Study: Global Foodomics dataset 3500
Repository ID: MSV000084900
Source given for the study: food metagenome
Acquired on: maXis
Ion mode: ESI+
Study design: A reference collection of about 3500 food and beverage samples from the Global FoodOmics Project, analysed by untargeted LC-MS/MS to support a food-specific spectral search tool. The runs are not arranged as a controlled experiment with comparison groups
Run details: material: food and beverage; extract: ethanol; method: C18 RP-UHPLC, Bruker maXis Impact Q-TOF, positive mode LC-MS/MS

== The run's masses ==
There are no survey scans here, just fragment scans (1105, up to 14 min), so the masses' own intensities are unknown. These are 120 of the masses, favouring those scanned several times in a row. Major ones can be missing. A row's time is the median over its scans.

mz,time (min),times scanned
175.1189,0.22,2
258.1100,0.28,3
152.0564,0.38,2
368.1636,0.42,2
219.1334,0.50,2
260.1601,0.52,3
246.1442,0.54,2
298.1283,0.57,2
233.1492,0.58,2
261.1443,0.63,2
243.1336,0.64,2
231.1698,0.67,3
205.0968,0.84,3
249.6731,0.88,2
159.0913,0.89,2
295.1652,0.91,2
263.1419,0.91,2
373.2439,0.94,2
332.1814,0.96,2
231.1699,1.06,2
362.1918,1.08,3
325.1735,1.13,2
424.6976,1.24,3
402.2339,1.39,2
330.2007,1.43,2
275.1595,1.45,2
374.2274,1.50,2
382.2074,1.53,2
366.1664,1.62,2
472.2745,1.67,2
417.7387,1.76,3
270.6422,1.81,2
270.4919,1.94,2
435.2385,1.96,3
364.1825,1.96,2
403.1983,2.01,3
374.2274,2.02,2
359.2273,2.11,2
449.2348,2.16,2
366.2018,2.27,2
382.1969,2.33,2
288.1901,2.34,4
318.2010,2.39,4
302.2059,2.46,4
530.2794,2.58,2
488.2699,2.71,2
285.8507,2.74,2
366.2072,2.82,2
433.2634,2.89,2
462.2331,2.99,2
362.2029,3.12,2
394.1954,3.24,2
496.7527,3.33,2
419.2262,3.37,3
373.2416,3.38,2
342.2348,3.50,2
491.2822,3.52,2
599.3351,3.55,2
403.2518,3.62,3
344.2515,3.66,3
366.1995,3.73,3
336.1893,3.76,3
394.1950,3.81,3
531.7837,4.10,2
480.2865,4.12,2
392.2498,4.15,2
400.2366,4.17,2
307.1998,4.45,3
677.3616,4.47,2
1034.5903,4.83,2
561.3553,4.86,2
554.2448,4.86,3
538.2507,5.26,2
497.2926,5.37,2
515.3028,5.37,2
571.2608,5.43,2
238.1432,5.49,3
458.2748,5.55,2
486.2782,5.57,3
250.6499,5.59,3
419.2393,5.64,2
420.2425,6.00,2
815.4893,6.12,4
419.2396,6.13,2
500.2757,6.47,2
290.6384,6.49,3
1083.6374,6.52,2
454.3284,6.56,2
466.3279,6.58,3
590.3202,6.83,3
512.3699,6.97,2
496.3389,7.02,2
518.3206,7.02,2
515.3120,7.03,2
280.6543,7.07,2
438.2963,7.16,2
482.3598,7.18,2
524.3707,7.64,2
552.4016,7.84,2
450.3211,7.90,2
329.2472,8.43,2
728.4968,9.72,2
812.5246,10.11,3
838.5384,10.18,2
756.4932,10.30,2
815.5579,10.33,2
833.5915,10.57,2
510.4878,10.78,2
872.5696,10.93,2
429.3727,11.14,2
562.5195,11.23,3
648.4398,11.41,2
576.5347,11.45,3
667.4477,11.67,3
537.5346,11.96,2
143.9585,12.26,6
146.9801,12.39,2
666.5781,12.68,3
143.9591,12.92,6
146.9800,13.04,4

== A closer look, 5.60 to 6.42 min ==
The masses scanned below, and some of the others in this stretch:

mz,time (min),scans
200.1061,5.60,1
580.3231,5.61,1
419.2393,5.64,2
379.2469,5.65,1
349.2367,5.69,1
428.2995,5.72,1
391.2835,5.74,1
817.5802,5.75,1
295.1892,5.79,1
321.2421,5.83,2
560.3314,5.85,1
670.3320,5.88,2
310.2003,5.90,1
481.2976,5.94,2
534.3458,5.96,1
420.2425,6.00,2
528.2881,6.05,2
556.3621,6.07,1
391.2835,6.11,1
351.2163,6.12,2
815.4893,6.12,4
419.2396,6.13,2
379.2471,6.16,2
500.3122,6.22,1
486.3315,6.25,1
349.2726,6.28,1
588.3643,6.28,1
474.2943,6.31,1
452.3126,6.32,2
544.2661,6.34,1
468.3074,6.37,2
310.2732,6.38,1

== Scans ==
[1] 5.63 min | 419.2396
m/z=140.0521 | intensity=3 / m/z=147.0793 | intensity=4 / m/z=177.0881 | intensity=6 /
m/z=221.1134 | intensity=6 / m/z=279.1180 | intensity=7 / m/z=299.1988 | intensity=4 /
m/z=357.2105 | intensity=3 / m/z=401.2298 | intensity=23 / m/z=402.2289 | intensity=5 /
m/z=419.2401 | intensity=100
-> Ion formula probably C22H36NaO6+.
Assigned peaks:
- 419.2401 C22H36NaO6+ (precursor)
- 401.2298 C22H34NaO5+
- 221.1134 C11H18NaO3+
- 177.0881 C9H14NaO2+
- 147.0793 C10H11O+

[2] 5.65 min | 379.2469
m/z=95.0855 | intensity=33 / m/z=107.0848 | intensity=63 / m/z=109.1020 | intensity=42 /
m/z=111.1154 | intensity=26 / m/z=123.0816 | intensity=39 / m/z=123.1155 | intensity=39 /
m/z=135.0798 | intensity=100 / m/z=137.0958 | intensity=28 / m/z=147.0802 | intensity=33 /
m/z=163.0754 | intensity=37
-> The ion is C22H35O5+.
Assigned peaks:
- 163.0754 C10H11O2+
- 147.0802 C10H11O+
- 137.0958 C9H13O+
- 135.0798 C9H11O+
- 107.0848 C8H11+
- 95.0855 C7H11+

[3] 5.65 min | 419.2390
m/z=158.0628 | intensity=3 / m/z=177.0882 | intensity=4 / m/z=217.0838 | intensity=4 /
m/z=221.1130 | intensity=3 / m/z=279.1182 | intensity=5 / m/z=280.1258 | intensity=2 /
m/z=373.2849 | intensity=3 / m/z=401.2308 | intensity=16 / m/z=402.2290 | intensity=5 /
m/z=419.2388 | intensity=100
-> Ion formula probably C22H36NaO6+.
Assigned peaks:
- 419.2388 C22H36NaO6+ (precursor)
- 401.2308 C22H34NaO5+
- 279.1182 C13H20NaO5+
- 221.1130 C11H18NaO3+
- 217.0838 C11H14NaO3+
- 177.0882 C9H14NaO2+

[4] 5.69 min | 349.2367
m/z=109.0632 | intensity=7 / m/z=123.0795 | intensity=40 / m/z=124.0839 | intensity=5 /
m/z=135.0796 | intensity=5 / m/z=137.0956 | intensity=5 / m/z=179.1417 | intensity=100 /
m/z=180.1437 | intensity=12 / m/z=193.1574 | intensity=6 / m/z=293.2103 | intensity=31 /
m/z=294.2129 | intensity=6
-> Ion formula probably C19H34NaO4+.
Assigned peaks:
- 293.2103 C18H29O3+
- 193.1574 C13H21O+
- 179.1417 C12H19O+
- 137.0956 C9H13O+
- 135.0796 C9H11O+
- 123.0795 C8H11O+

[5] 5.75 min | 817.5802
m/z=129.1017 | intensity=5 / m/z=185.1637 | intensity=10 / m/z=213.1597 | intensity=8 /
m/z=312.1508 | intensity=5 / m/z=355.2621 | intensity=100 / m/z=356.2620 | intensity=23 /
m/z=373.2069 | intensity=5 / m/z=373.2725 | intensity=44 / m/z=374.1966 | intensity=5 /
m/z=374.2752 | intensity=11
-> The ion is C48H81O10+. Class: Steroids and steroid derivatives.
Assigned peaks:
- 373.2725 C24H37O3+
- 373.2069 C15H33O10+
- 355.2621 C24H35O2+

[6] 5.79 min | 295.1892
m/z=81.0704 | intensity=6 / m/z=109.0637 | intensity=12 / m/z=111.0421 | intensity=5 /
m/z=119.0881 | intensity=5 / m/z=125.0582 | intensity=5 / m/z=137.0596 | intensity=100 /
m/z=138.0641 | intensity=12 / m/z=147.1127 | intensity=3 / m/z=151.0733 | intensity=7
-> Ion C17H27O4+, likely [M+H]+ of C17H26O4; structure open.
Assigned peaks:
- 137.0596 C8H9O2+
- 109.0637 C7H9O+
- 81.0704 C6H9+

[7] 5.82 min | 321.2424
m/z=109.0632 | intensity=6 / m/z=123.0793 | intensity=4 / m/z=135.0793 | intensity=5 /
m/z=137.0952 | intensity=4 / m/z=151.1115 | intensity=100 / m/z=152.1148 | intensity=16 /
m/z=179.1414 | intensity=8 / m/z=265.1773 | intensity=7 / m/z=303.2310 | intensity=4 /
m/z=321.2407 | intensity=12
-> Ion C20H33O3+, likely [M+H]+ of C20H32O3; structure open.
Chance of each structure for C20H32O3 [M+H]+:
- 11-(3,4-dimethyl-5-propylfuran-2-yl)undec-10-enoic acid, CCCc1oc(C=CCCCCCCCCC(=O)O)c(C)c1C (0.36)
- not listed (0.64)
Assigned peaks:
- 321.2407 C20H33O3+ (precursor)
- 151.1115 C10H15O+
- 135.0793 C9H11O+

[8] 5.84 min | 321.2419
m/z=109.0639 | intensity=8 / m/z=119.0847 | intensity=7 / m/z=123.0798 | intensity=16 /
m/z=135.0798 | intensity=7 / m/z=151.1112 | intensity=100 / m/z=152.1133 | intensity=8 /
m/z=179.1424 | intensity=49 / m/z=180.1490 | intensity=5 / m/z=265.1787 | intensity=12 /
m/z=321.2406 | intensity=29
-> The ion is C20H33O3+.
Assigned peaks:
- 321.2406 C20H33O3+ (precursor)
- 265.1787 C16H25O3+
- 179.1424 C12H19O+
- 151.1112 C10H15O+
- 135.0798 C9H11O+
- 123.0798 C8H11O+
- 119.0847 C9H11+
- 109.0639 C7H9O+

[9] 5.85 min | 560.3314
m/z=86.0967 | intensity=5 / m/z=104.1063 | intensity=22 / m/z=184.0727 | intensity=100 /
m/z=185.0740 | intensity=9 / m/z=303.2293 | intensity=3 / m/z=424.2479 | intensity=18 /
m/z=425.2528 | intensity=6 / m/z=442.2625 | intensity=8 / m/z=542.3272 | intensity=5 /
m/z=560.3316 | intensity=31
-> Ion C28H51NO8P+, likely [M+H]+ of C28H50NO8P; structure open. Class: Glycerophospholipids.
Assigned peaks:
- 560.3316 C28H51NO8P+ (precursor)
- 424.2479 C26H34NO4+
- 184.0727 C5H15NO4P+
- 104.1063 C5H14NO+
- 86.0967 C5H12N+

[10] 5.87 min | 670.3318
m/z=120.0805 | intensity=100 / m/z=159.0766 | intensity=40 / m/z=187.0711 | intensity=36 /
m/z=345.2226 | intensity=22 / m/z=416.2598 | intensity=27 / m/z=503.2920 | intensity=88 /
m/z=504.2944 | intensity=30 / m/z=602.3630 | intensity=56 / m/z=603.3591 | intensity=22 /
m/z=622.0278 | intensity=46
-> No confident formula. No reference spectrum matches.

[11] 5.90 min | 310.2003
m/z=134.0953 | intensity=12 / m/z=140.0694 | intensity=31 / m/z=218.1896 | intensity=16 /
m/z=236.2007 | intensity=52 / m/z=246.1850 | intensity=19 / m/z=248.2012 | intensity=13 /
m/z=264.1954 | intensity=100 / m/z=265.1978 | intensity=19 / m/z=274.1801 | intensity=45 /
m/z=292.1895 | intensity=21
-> The ion is C17H28NO4+.
Assigned peaks:
- 292.1895 C17H26NO3+
- 274.1801 C17H24NO2+
- 264.1954 C16H26NO2+
- 248.2012 C16H26NO+
- 246.1850 C16H24NO+
- 236.2007 C15H26NO+
- 218.1896 C15H24N+
- 140.0694 C7H10NO2+
- 134.0953 C9H12N+

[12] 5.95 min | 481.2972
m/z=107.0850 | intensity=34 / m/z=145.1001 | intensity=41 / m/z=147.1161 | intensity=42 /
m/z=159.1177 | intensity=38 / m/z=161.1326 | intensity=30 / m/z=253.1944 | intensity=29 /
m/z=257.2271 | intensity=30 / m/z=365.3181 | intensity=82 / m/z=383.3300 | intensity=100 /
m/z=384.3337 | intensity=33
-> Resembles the [M+H-H2O]+ spectrum of CARP toxin (CC(CCCC(CO)COS(=O)(=O)O)C1CCC2C3C(O)CC4CC(O)CCC4(C)C3CC(O)C12C, m/z 515.3037); the precursor differs by -H2O2. Ion formula C27H45O5S+. Treat the relationship as a lead only.
Assigned peaks:
- 383.3300 C27H43O+
- 253.1944 C19H25+
- 161.1326 C12H17+
- 147.1161 C11H15+
- 145.1001 C11H13+
- 107.0850 C8H11+

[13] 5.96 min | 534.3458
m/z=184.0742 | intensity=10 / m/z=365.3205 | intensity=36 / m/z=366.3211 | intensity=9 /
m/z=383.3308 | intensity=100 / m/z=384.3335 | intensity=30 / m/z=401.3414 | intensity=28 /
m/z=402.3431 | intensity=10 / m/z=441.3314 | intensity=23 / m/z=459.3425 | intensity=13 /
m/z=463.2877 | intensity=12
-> Ion formula probably C27H52NO7S+. This ion alone may not settle the call.

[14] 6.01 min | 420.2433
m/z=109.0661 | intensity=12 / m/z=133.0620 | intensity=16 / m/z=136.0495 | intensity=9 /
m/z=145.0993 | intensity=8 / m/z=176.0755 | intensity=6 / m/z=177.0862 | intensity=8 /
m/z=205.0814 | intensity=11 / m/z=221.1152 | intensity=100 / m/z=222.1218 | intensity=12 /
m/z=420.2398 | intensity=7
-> Ion formula probably C22H36NaO6+. What was isolated is the M+1 isotope of that ion.

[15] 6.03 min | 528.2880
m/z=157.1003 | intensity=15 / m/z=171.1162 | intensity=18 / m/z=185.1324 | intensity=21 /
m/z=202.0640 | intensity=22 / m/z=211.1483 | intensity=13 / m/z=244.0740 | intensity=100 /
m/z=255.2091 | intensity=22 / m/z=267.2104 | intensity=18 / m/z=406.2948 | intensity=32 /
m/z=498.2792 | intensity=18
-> Fragments with one fitting formula: 171.1162 C13H15+, 157.1003 C12H13+. No confident formula. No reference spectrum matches.

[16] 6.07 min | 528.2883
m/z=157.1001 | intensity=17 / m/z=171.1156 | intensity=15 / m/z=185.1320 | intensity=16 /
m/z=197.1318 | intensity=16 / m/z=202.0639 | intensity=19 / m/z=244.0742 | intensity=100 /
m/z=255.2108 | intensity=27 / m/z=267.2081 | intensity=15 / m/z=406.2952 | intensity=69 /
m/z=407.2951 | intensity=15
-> Fragments with one fitting formula: 171.1156 C13H15+, 157.1001 C12H13+. No confident formula. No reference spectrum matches.

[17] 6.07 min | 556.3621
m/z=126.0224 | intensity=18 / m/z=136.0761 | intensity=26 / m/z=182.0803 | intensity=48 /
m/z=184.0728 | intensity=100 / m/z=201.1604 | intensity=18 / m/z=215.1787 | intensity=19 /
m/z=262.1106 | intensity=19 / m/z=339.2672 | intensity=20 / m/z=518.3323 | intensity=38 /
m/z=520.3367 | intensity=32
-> Fragments with one fitting formula: 136.0761 C8H10NO+. Often a marker: 136.0761 (tyrosine immonium); isomers are possible. No confident formula. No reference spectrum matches.

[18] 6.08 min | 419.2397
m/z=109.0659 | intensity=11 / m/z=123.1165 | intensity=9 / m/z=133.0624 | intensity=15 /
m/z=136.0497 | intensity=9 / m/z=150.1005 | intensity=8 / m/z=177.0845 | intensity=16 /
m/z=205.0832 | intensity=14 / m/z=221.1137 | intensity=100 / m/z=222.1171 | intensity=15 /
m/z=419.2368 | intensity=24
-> Ion formula probably C22H36NaO6+.
Assigned peaks:
- 419.2368 C22H36NaO6+ (precursor)
- 221.1137 C11H18NaO3+
- 205.0832 C10H14NaO3+
- 133.0624 C7H10NaO+
- 123.1165 C9H15+

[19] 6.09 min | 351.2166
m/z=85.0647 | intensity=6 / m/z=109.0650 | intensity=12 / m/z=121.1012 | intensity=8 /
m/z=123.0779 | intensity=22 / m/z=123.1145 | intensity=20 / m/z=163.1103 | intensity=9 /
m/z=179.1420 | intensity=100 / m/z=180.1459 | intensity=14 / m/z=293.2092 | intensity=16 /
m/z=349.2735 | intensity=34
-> Ion formula probably C20H31O5+.
Assigned peaks:
- 293.2092 C18H29O3+
- 179.1420 C12H19O+
- 163.1103 C11H15O+
- 121.1012 C9H13+
- 109.0650 C7H9O+
- 85.0647 C5H9O+

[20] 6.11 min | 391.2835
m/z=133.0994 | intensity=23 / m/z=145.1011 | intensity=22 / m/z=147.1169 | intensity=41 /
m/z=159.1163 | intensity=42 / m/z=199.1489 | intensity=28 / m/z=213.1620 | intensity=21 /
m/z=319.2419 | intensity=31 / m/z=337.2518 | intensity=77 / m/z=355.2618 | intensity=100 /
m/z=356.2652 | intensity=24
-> Ion C24H39O4+, likely [M+H]+ of C24H38O4; structure open. Class: Steroids and steroid derivatives.
Chance of each structure for C24H38O4 [M+H]+:
- 3beta,6beta-Dihydroxychol-4-en-24-oic Acid, CC(CCC(=O)O)C1CCC2C3CC(O)C4=CC(O)CCC4(C)C3CCC12C (0.06)
- 3beta,7beta-Dihydroxychol-5-en-24-oic Acid, CC(CCC(=O)O)C1CCC2C3C(O)C=C4CC(O)CCC4(C)C3CCC12C (0.06)
- not listed (0.88)
Assigned peaks:
- 355.2618 C24H35O2+
- 337.2518 C24H33O+
- 319.2419 C24H31+
- 159.1163 C12H15+
- 147.1169 C11H15+
- 145.1011 C11H13+

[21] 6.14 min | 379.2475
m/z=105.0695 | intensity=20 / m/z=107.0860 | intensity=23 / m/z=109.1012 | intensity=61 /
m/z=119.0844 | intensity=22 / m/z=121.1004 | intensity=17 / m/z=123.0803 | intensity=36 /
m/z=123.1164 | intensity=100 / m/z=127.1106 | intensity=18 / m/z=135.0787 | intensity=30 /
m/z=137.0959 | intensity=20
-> Ion C22H35O5+, likely [M+H]+ of C22H34O5; structure open.
Assigned peaks:
- 137.0959 C9H13O+
- 127.1106 C8H15O+
- 123.1164 C9H15+
- 123.0803 C8H11O+
- 121.1004 C9H13+
- 119.0844 C9H11+
- 109.1012 C8H13+
- 107.0860 C8H11+
- 105.0695 C8H9+

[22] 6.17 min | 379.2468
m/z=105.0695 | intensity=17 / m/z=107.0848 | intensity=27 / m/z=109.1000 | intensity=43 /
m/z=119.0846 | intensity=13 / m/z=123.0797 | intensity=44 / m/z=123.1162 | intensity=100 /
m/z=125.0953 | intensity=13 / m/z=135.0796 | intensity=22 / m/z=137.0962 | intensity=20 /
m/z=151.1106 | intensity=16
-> Ion C22H35O5+, likely [M+H]+ of C22H34O5; structure open.
Assigned peaks:
- 151.1106 C10H15O+
- 137.0962 C9H13O+
- 135.0796 C9H11O+
- 125.0953 C8H13O+
- 123.1162 C9H15+
- 123.0797 C8H11O+
- 119.0846 C9H11+
- 109.1000 C8H13+
- 107.0848 C8H11+
- 105.0695 C8H9+

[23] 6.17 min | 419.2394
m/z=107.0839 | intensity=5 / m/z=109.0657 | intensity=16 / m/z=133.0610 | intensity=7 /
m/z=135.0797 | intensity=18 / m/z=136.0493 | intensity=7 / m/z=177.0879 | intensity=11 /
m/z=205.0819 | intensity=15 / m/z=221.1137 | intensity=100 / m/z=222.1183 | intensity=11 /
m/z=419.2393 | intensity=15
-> Ion formula probably C22H36NaO6+.
Assigned peaks:
- 419.2393 C22H36NaO6+ (precursor)
- 221.1137 C11H18NaO3+
- 205.0819 C10H14NaO3+
- 177.0879 C9H14NaO2+
- 135.0797 C9H11O+

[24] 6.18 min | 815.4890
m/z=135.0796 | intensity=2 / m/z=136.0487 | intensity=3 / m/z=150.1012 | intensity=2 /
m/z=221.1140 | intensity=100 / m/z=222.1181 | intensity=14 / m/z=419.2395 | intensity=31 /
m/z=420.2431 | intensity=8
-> The ion is C44H72NaO12+.
Chance of each structure:
- Tetranactin, CCC1CC2CCC(O2)C(C)C(=O)OC(CC)CC2CCC(O2)C(C)C(=O)OC(CC)CC2CCC(O2)C(C)C(=O)OC(CC)CC2CCC(O2)C(C)C(=O)O1 as [M+Na]+ (0.18)
- Antifungal macrolide, CCC1CC2CCC(O2)C(C)C(=O)OC(CC)CC2CCC(O2)C(C)C(=O)O1 as [2M+Na]+ (0.06)
- CCC1CC2CCC(O2)C(C)C(=O)OC(C(C)C)CC2CCC(O2)C(C)C(=O)OC(CC)CC2CCC(O2)C(C)C(=O)OC(C)CC2CCC(O2)C(C)C(=O)O1 as [M+Na]+ (0.03)
- CCC1CC2CCC(O2)C(C)C(=O)OC(C)CC2CCC(O2)C(C)C(=O)OC(C(C)C)CC2CCC(O2)C(C)C(=O)OC(CC)CC2CCC(O2)C(C)C(=O)O1 as [M+Na]+ (0.03)
- not listed (0.70)
Assigned peaks:
- 221.1140 C11H18NaO3+

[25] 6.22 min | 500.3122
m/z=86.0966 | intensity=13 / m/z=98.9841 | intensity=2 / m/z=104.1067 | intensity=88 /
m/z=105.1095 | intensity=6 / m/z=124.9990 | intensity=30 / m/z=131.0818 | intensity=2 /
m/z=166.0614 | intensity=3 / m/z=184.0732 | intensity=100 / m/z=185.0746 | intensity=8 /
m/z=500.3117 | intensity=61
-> The ion is C26H47NO6P+. Class: Glycerophospholipids.
Assigned peaks:
- 500.3117 C26H47NO6P+ (precursor)
- 184.0732 C5H15NO4P+
- 124.9990 C2H6O4P+
- 104.1067 C5H14NO+
- 86.0966 C5H12N+

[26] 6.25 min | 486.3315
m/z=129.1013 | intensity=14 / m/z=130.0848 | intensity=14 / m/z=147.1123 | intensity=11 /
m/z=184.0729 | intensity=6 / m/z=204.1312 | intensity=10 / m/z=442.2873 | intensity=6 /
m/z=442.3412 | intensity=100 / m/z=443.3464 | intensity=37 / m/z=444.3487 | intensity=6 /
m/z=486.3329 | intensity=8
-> Ion formula probably C28H44N3O4+.
Assigned peaks:
- 486.3329 C28H44N3O4+ (precursor)
- 442.3412 C27H44N3O2+
- 147.1123 C6H15N2O2+

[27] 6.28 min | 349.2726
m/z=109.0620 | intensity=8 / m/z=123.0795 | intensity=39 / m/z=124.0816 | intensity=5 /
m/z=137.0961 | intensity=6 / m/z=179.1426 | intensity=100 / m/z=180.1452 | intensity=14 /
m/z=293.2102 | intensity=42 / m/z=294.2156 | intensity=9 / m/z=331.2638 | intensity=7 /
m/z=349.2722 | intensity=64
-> The ion is C22H37O3+.
Assigned peaks:
- 349.2722 C22H37O3+ (precursor)
- 331.2638 C22H35O2+
- 293.2102 C18H29O3+
- 179.1426 C12H19O+
- 137.0961 C9H13O+
- 123.0795 C8H11O+

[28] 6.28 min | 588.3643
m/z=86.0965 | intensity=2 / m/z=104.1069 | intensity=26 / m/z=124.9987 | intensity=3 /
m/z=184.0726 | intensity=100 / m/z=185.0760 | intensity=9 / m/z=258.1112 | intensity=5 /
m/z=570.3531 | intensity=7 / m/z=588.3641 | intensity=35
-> Lipid PC 22:3 (C30H54NO8P, [M+H]+); chains and positions are not fixed.
Assigned peaks:
- 588.3641 C30H55NO8P+ (precursor)
- 570.3531 C30H53NO7P+
- 258.1112 C15H16NO3+
- 184.0726 C5H15NO4P+
- 104.1069 C5H14NO+

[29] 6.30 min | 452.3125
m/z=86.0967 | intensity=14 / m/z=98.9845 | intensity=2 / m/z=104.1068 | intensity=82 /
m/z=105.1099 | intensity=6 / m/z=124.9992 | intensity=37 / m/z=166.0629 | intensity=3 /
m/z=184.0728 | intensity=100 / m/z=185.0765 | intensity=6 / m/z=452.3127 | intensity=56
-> A weak lead: LPC O-14:1, C22H46NO6P, [M+H]+.
Assigned peaks:
- 452.3127 C22H47NO6P+ (precursor)
- 184.0728 C5H15NO4P+
- 124.9992 C2H6O4P+
- 104.1068 C5H14NO+
- 86.0967 C5H12N+

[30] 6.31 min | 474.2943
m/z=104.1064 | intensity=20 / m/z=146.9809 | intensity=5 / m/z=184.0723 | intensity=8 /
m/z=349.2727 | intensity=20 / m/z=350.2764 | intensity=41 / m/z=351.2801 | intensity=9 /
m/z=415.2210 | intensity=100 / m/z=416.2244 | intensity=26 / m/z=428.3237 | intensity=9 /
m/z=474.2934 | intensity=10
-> Elutes with scan 29, and the two masses fit one molecule, C22H46NO6P, as [M+H]+ there and [M+Na]+ here. Probably LPC O-14:1, C22H46NO6P, as [M+Na]+.
Assigned peaks:
- 474.2934 C22H46NNaO6P+ (precursor)
- 415.2210 C19H37NaO6P+
- 146.9809 C2H5NaO4P+
- 104.1064 C5H14NO+

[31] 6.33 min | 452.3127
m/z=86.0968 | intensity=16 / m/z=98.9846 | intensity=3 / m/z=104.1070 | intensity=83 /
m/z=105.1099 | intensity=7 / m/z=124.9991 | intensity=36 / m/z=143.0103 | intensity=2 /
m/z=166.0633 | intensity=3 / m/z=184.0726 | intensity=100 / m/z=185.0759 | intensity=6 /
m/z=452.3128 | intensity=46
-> Elutes with scan 30, and the two masses fit one molecule, C22H46NO6P, as [M+Na]+ there and [M+H]+ here. A weak lead: LPC O-14:1, C22H46NO6P, [M+H]+.
Assigned peaks:
- 452.3128 C22H47NO6P+ (precursor)
- 184.0726 C5H15NO4P+
- 124.9991 C2H6O4P+
- 104.1070 C5H14NO+
- 86.0968 C5H12N+

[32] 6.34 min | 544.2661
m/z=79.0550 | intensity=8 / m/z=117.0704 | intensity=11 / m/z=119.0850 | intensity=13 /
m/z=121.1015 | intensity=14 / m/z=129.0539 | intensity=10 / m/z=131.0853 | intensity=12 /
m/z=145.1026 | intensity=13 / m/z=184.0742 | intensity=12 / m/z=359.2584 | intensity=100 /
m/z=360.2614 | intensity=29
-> A weak lead: LPS 20:5, C26H42NO9P, [M+H]+.
Assigned peaks:
- 359.2584 C23H35O3+
- 131.0853 C10H11+
- 129.0539 C6H9O3+
- 121.1015 C9H13+
- 119.0850 C9H11+
- 117.0704 C9H9+
- 79.0550 C6H7+

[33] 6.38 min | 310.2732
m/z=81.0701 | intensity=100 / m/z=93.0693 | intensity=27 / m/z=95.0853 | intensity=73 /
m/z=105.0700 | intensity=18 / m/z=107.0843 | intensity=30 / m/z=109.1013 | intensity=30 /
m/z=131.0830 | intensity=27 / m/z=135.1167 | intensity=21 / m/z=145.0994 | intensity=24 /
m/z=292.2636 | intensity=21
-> The ion is C19H36NO2+.
Assigned peaks:
- 292.2636 C19H34NO+
- 135.1167 C10H15+
- 109.1013 C8H13+
- 107.0843 C8H11+
- 105.0700 C8H9+
- 95.0853 C7H11+
- 93.0693 C7H9+
- 81.0701 C6H9+

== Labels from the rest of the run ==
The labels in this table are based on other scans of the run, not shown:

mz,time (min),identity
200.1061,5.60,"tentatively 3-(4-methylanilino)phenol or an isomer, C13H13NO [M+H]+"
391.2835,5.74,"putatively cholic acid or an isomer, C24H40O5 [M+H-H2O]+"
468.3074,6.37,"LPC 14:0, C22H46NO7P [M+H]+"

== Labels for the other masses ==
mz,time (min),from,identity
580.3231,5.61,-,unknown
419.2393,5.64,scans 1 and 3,tentatively C22H36NaO6+
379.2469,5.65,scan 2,C22H35O5+
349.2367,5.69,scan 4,tentatively C19H34NaO4+
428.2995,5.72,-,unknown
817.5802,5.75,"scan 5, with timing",probably [2M+H]+ of the molecule that gives 391.2835 (putatively cholic acid or an isomer)
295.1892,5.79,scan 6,probably C17H26O4 [M+H]+
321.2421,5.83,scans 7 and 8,probably C20H32O3 [M+H]+
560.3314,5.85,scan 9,probably C28H50NO8P [M+H]+
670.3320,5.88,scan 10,unknown
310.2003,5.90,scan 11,C17H28NO4+
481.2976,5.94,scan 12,C27H45O5S+
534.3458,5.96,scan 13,tentatively C27H52NO7S+
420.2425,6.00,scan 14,perhaps an isotope peak of C22H36NaO6+
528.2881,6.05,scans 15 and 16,unknown
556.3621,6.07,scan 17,unknown
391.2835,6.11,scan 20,probably C24H38O4 [M+H]+
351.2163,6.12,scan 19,tentatively C20H31O5+
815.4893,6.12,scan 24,C44H72NaO12+
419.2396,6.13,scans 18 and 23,tentatively C22H36NaO6+
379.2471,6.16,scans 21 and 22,probably C22H34O5 [M+H]+
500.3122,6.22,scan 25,C26H47NO6P+
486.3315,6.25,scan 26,tentatively C28H44N3O4+
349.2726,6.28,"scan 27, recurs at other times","C22H37O3+ (perhaps background, or a peak's tail)"
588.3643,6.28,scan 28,"PC 22:3, C30H54NO8P [M+H]+"
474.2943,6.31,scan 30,"likely LPC O-14:1, C22H46NO6P [M+Na]+"
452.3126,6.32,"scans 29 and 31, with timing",probably [M+H]+ of the molecule that gives 474.2943 (likely LPC O-14:1)
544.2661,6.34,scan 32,"tentatively LPS 20:5, C26H42NO9P [M+H]+"
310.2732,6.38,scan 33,C19H36NO2+

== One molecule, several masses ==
- At 5.74 min, 2 masses probably come from one molecule, putatively cholic acid or an isomer (C24H40O5): 391.2835 [M+H-H2O]+ and 817.5802 [2M+H]+.
- At 6.31 min, 2 masses probably come from one molecule, likely LPC O-14:1 (C22H46NO6P): 474.2943 [M+Na]+ and 452.3126 [M+H]+.